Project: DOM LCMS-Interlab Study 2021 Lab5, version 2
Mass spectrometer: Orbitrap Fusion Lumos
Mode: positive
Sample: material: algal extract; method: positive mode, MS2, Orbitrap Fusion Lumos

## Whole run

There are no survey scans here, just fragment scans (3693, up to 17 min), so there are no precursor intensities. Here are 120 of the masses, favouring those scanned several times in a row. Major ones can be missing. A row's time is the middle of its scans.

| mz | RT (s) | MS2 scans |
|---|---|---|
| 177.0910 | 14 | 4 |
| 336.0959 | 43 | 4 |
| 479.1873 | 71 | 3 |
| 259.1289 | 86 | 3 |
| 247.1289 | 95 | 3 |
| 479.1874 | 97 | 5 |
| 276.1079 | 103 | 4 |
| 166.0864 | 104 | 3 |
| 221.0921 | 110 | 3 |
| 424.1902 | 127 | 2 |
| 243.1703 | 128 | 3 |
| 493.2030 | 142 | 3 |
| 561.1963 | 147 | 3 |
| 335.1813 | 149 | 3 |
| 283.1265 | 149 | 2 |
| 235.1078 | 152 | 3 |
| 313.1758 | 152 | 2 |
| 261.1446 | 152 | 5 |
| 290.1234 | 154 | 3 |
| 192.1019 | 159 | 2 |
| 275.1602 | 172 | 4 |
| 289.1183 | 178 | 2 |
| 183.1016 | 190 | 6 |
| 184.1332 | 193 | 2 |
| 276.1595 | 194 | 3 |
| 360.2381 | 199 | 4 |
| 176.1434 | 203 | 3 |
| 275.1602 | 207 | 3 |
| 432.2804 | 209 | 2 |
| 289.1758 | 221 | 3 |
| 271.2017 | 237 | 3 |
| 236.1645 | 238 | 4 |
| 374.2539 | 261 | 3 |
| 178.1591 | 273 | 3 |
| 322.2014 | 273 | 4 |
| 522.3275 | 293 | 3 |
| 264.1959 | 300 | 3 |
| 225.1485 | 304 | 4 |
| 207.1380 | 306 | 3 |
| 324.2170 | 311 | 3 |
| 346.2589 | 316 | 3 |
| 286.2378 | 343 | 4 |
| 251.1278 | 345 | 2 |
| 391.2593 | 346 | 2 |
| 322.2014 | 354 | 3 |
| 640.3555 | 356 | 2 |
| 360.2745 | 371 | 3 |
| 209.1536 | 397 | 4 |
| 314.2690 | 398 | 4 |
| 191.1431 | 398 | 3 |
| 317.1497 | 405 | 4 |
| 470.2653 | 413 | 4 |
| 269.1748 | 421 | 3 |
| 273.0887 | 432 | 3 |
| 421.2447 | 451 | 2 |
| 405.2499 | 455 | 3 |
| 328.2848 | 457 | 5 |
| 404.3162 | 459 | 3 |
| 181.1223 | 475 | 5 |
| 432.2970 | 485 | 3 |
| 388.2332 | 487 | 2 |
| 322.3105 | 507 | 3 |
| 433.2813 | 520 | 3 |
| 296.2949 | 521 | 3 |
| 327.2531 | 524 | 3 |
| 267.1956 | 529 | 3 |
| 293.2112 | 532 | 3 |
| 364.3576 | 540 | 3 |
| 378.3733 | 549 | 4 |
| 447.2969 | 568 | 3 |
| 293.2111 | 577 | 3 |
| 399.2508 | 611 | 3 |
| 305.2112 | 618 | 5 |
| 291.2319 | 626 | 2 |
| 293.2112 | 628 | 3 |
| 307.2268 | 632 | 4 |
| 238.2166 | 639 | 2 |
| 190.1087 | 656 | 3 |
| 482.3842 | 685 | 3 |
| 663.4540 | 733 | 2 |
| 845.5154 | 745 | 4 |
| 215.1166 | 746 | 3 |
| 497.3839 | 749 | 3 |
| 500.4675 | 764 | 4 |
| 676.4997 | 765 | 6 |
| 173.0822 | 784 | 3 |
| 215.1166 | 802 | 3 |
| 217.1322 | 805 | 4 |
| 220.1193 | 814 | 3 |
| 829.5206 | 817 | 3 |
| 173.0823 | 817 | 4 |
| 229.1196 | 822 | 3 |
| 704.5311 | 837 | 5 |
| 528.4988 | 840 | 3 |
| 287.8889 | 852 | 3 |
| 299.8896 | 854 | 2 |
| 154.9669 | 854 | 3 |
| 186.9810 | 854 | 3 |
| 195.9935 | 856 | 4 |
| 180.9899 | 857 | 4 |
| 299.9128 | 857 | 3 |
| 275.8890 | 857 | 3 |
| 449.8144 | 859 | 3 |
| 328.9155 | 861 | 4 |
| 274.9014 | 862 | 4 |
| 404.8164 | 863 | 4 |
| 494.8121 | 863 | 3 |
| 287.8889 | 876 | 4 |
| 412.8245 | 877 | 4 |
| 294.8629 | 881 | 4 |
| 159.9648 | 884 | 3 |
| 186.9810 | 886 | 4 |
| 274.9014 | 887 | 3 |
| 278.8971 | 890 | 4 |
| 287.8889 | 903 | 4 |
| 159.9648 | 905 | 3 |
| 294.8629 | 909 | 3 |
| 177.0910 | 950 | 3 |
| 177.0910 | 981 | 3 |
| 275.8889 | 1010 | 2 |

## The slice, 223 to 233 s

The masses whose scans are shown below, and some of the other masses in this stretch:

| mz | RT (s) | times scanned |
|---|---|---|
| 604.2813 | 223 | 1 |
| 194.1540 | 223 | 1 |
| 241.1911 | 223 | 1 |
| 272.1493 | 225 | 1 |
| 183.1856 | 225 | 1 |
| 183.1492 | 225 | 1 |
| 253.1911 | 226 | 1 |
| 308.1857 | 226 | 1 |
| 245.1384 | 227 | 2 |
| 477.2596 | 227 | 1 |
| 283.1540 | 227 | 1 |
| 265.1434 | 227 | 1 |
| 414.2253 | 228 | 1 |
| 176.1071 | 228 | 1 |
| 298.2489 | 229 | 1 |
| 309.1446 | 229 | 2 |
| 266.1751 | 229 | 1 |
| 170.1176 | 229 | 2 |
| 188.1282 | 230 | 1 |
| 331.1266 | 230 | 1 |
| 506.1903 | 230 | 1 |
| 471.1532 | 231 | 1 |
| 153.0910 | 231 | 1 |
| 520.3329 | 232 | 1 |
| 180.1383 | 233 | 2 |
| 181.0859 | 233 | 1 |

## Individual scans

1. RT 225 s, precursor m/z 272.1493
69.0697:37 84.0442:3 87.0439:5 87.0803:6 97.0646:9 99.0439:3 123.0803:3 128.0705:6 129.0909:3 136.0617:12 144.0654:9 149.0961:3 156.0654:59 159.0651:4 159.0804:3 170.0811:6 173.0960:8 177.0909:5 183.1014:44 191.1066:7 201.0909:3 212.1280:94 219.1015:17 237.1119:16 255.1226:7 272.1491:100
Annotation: Peaks explained: 237.1119 C13H17O4+, 219.1015 C13H15O3+, 212.1280 C11H18NO3+, 183.1014 C10H15O3+, 156.0654 C7H10NO3+, 69.0697 C5H9+. Ion formula probably C13H22NO5+. Confidence 0.80. Likely class: Carboxylic acids and derivatives.

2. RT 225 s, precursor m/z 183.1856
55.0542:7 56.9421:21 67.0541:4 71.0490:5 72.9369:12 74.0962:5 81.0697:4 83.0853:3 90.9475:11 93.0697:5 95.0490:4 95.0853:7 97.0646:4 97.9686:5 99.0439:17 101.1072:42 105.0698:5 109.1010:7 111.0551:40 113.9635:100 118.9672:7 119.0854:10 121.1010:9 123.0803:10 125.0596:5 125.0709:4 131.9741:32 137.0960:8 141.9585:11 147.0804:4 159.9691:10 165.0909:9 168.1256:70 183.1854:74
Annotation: Ion formula probably C11H23N2+. The call may need more than this one scan. Much of the strong signal is not assigned to this ion.

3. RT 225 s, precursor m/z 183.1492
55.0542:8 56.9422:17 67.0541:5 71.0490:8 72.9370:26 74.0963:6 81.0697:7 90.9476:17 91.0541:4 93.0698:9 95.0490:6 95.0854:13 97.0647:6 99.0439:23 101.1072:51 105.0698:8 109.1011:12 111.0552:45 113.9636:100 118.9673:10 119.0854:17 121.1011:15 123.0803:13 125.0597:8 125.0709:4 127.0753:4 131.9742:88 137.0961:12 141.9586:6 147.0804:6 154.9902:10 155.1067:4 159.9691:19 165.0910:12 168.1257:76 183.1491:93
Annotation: Ion formula probably C10H19N2O+. This ion alone may not settle the call.

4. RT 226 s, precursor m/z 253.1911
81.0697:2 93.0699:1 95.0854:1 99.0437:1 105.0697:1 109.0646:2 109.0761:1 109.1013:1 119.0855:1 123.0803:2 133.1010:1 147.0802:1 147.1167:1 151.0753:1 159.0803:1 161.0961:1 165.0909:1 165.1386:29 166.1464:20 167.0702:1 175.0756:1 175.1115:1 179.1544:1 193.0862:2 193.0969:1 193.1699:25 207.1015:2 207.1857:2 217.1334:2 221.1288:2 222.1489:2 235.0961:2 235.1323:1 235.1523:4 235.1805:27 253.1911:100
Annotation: Assigned ions: 235.1805 C14H23N2O+, 193.1699 C12H21N2+, 165.1386 C10H17N2+. Ion formula probably C14H25N2O2+. Confidence 0.69.

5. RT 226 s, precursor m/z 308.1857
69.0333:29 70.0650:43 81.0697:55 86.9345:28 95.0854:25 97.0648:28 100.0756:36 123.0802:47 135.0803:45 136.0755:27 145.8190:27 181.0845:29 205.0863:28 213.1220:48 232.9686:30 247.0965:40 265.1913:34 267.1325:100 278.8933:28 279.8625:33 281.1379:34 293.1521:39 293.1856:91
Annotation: Fragments: 135.0803 C9H11O+, 123.0802 C8H11O+, 100.0756 C5H10NO+, 81.0697 C6H9+, 70.0650 C4H8N+, 69.0333 C4H5O+. Ion formula probably C17H26NO4+. Much of the strong signal is not assigned to this ion.

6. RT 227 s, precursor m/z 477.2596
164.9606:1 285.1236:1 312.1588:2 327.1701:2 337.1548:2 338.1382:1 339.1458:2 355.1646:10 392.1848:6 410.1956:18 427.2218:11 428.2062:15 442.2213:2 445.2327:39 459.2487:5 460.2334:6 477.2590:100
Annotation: Assigned product ions: 445.2327 C24H33N2O6+, 428.2062 C24H30NO6+, 427.2218 C24H31N2O5+, 410.1956 C24H28NO5+. Ion C25H37N2O7+, likely [M+H]+ of C25H36N2O7; structure open. Confidence 0.75.

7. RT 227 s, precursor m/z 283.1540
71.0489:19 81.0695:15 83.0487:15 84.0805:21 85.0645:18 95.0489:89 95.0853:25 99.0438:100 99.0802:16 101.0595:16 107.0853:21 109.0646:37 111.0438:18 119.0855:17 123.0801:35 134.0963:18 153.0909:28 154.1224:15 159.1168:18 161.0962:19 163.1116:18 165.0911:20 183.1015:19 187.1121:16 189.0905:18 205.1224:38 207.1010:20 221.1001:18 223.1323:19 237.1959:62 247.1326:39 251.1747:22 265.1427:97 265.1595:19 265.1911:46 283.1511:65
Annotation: Peaks explained: 265.1427 C15H21O4+, 99.0438 C5H7O2+, 95.0489 C6H7O+. C15H23O5+ fits the precursor's mass; [M+H]+ of C15H22O5. Structure not assigned.

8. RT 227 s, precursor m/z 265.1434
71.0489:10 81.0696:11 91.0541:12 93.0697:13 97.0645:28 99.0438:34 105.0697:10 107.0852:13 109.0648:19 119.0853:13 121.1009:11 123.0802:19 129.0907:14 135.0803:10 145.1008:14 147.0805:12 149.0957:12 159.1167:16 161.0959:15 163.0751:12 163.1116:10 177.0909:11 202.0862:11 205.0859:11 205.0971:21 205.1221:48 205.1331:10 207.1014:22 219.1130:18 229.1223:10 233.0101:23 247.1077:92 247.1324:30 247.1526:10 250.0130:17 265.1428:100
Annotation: Fragment formulas: 205.1221 C13H17O2+, 99.0438 C5H7O2+. The ion is C15H21O4+. Confidence 1.00.
Possible structures (probability):
artemisinin, CC1CCC2C(C)C(=O)OC3OC4(C)CCC1C32OO4 as [M+H-H2O]+ 0.13
C=C(CCC1C(C=C(C)C=O)OC(=O)C1C)C(C)=O as [M+H]+ 0.03
not listed 0.84

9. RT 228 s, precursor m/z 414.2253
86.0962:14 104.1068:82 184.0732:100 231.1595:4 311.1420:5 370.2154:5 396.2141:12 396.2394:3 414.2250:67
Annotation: Assigned product ions: 396.2141 C17H35NO7P+, 184.0732 C5H15NO4P+, 104.1068 C5H14NO+, 86.0962 C5H12N+. A weak lead: LPC 9:0;O, C17H36NO8P, [M+H]+. Confidence 0.84.

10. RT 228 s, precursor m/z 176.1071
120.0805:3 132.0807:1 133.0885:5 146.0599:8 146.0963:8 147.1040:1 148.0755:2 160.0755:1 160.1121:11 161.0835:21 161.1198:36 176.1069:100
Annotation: Assigned product ions: 146.0963 C10H12N+, 146.0599 C9H8NO+, 120.0805 C8H10N+. The ion is C11H14NO+.

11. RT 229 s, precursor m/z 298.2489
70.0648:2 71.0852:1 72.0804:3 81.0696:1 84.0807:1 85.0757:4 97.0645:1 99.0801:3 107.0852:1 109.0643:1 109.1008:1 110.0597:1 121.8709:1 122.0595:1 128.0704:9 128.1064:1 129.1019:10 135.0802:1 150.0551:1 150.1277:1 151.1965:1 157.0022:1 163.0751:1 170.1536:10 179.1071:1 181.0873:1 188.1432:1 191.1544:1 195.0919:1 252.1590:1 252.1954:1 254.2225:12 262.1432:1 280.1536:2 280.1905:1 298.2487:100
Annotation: Candidate ion formulas, none certain: C16H32N3O2+, score 0.53. If C16H32N3O2+: assigned product ions: 254.2225 C14H28N3O+, 170.1536 C10H20NO+, 129.1019 C6H13N2O+, 128.0704 C6H10NO2+, 85.0757 C4H9N2+, 72.0804 C4H10N+.

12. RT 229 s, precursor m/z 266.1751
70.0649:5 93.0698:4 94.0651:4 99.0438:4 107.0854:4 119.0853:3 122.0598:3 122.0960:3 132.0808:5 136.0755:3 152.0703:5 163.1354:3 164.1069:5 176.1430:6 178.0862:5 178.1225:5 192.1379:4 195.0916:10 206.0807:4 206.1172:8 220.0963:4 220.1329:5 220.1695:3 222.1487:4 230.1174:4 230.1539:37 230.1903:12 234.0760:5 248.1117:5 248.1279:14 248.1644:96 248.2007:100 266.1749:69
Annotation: Fragment formulas: 248.1644 C15H22NO2+, 230.1539 C15H20NO+, 220.1329 C13H18NO2+, 206.1172 C12H16NO2+, 178.1225 C11H16NO+, 176.1430 C12H18N+. The ion is C15H24NO3+.

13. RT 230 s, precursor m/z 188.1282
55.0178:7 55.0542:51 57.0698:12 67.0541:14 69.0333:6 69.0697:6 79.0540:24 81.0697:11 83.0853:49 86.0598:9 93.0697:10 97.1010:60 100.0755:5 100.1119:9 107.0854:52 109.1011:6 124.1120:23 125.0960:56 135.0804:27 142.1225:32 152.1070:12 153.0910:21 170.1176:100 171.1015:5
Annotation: Fragment formulas: 170.1176 C9H16NO2+, 125.0960 C8H13O+, 107.0854 C8H11+, 97.1010 C7H13+. [M+H]+ of C9H17NO3; best candidate, uncertain: 9-amino-9-oxononanoic acid, NC(=O)CCCCCCCC(=O)O. Confidence 0.51. Likely class: Fatty Acyls.
Possible structures for C9H17NO3 [M+H]+ (probability):
9-amino-9-oxononanoic acid, NC(=O)CCCCCCCC(=O)O 0.51
8-amino-7-oxononanoic acid, CC(N)C(=O)CCCCCC(=O)O 0.07
8-amino-2-methyl-8-oxooctanoic acid, CC(CCCCCC(N)=O)C(=O)O 0.05
not listed 0.37

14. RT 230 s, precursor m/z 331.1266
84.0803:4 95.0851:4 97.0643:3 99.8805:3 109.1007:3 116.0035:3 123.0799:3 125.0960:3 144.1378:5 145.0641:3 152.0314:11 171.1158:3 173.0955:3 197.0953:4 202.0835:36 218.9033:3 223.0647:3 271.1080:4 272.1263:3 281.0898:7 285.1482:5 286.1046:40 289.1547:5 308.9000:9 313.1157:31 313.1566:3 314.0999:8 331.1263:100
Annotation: Ion C15H20N2NaO5+, likely [M+Na]+ of C15H20N2O5; structure open. Confidence 0.93. Likely class: Carboxylic acids and derivatives.
Possible structures for C15H20N2O5 [M+Na]+ (probability):
COC(=O)C(Cc1ccccc1)NC(=O)CCC(N)C(=O)O (in silico) 0.10
NC(CCC(=O)NC(CCc1ccccc1)C(=O)O)C(=O)O 0.08
not listed 0.82

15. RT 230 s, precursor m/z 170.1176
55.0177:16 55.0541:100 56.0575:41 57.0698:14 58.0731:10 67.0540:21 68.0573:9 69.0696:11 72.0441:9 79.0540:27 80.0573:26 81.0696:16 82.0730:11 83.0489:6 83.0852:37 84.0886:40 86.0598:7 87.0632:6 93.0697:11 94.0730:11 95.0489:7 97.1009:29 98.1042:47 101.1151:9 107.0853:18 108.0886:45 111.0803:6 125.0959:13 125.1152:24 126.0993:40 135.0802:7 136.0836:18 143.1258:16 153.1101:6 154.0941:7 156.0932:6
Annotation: Elutes with scan 13, and together they fit one molecule, C9H17NO3, as [M+H]+ there and [M+H-H2O]+ here. That would make the ion C9H16NO2+.

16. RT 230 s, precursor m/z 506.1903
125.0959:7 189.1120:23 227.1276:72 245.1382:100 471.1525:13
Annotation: A weak lead: SQMG 9:1;O2, C18H32O13S, [M+NH4]+. Confidence 0.57.

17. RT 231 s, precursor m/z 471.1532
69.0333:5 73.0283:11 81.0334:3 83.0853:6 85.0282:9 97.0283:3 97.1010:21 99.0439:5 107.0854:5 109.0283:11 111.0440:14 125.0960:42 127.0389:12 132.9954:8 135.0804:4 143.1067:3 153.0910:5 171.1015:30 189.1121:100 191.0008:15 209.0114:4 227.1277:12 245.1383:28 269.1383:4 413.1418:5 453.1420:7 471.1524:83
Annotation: Elutes with scan 16, and the two masses fit one molecule, C18H32O13S, as [M+NH4]+ there and [M+H-H2O]+ here. So this ion is probably C18H31O12S+.

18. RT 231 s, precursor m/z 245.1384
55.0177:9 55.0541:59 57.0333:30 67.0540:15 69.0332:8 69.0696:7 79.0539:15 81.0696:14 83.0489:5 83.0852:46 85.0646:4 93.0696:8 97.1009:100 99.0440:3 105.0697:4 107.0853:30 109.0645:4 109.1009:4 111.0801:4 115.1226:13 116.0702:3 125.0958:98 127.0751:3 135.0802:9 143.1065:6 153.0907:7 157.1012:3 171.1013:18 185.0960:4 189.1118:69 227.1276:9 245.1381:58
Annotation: Fragments: 189.1118 C9H17O4+, 125.0958 C8H13O+, 97.1009 C7H13+, 55.0541 C4H7+. The ion is C12H21O5+. Confidence 1.00.

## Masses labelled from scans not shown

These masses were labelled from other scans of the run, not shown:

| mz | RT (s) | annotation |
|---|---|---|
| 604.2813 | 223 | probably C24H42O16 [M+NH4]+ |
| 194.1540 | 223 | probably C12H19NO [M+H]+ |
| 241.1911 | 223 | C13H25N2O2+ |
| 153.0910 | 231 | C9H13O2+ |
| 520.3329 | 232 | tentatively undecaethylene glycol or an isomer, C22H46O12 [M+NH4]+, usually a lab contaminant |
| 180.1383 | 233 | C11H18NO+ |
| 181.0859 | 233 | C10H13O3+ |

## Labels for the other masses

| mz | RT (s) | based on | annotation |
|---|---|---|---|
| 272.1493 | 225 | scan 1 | tentatively C13H22NO5+ |
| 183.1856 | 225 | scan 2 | tentatively C11H23N2+ (the spectrum may be mixed) |
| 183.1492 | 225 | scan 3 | tentatively C10H19N2O+ |
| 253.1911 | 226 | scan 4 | tentatively C14H25N2O2+ |
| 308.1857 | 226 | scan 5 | tentatively C17H26NO4+ (the spectrum may be mixed) |
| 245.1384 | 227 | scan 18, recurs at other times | C12H21O5+ (perhaps background, or a peak's tail) |
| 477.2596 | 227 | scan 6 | probably C25H36N2O7 [M+H]+ |
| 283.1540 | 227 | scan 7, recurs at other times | probably C15H22O5 [M+H]+ (perhaps background, or a peak's tail) |
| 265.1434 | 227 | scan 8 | C15H21O4+ |
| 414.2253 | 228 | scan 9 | tentatively LPC 9:0;O, C17H36NO8P [M+H]+ |
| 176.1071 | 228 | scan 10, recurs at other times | probably C11H14NO+ (perhaps background, or a peak's tail) |
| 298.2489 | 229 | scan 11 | not assigned |
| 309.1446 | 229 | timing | probably [M+H]+ of the molecule that gives 331.1266 (C15H20N2O5) |
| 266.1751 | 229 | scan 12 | probably C15H24NO3+ |
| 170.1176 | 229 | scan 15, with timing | probably [M+H-H2O]+ of the molecule that gives 188.1282 (tentatively 9-amino-9-oxononanoic acid) |
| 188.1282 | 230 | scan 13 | tentatively 9-amino-9-oxononanoic acid, C9H17NO3 [M+H]+ |
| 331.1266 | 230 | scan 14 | probably C15H20N2O5 [M+Na]+ |
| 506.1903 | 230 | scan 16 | tentatively SQMG 9:1;O2, C18H32O13S [M+NH4]+ |
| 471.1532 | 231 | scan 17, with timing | probably [M+H-H2O]+ of the molecule that gives 506.1903 (tentatively SQMG 9:1;O2) |

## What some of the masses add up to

- At 230 s, 2 masses probably come from one molecule, tentatively 9-amino-9-oxononanoic acid (C9H17NO3): 188.1282 [M+H]+ and 170.1176 [M+H-H2O]+.
- At 230 s, 2 masses probably come from one molecule, C15H20N2O5: 331.1266 [M+Na]+ and 309.1446 [M+H]+.
- At 230 s, 2 masses probably come from one molecule, tentatively SQMG 9:1;O2 (C18H32O13S): 506.1903 [M+NH4]+ and 471.1532 [M+H-H2O]+.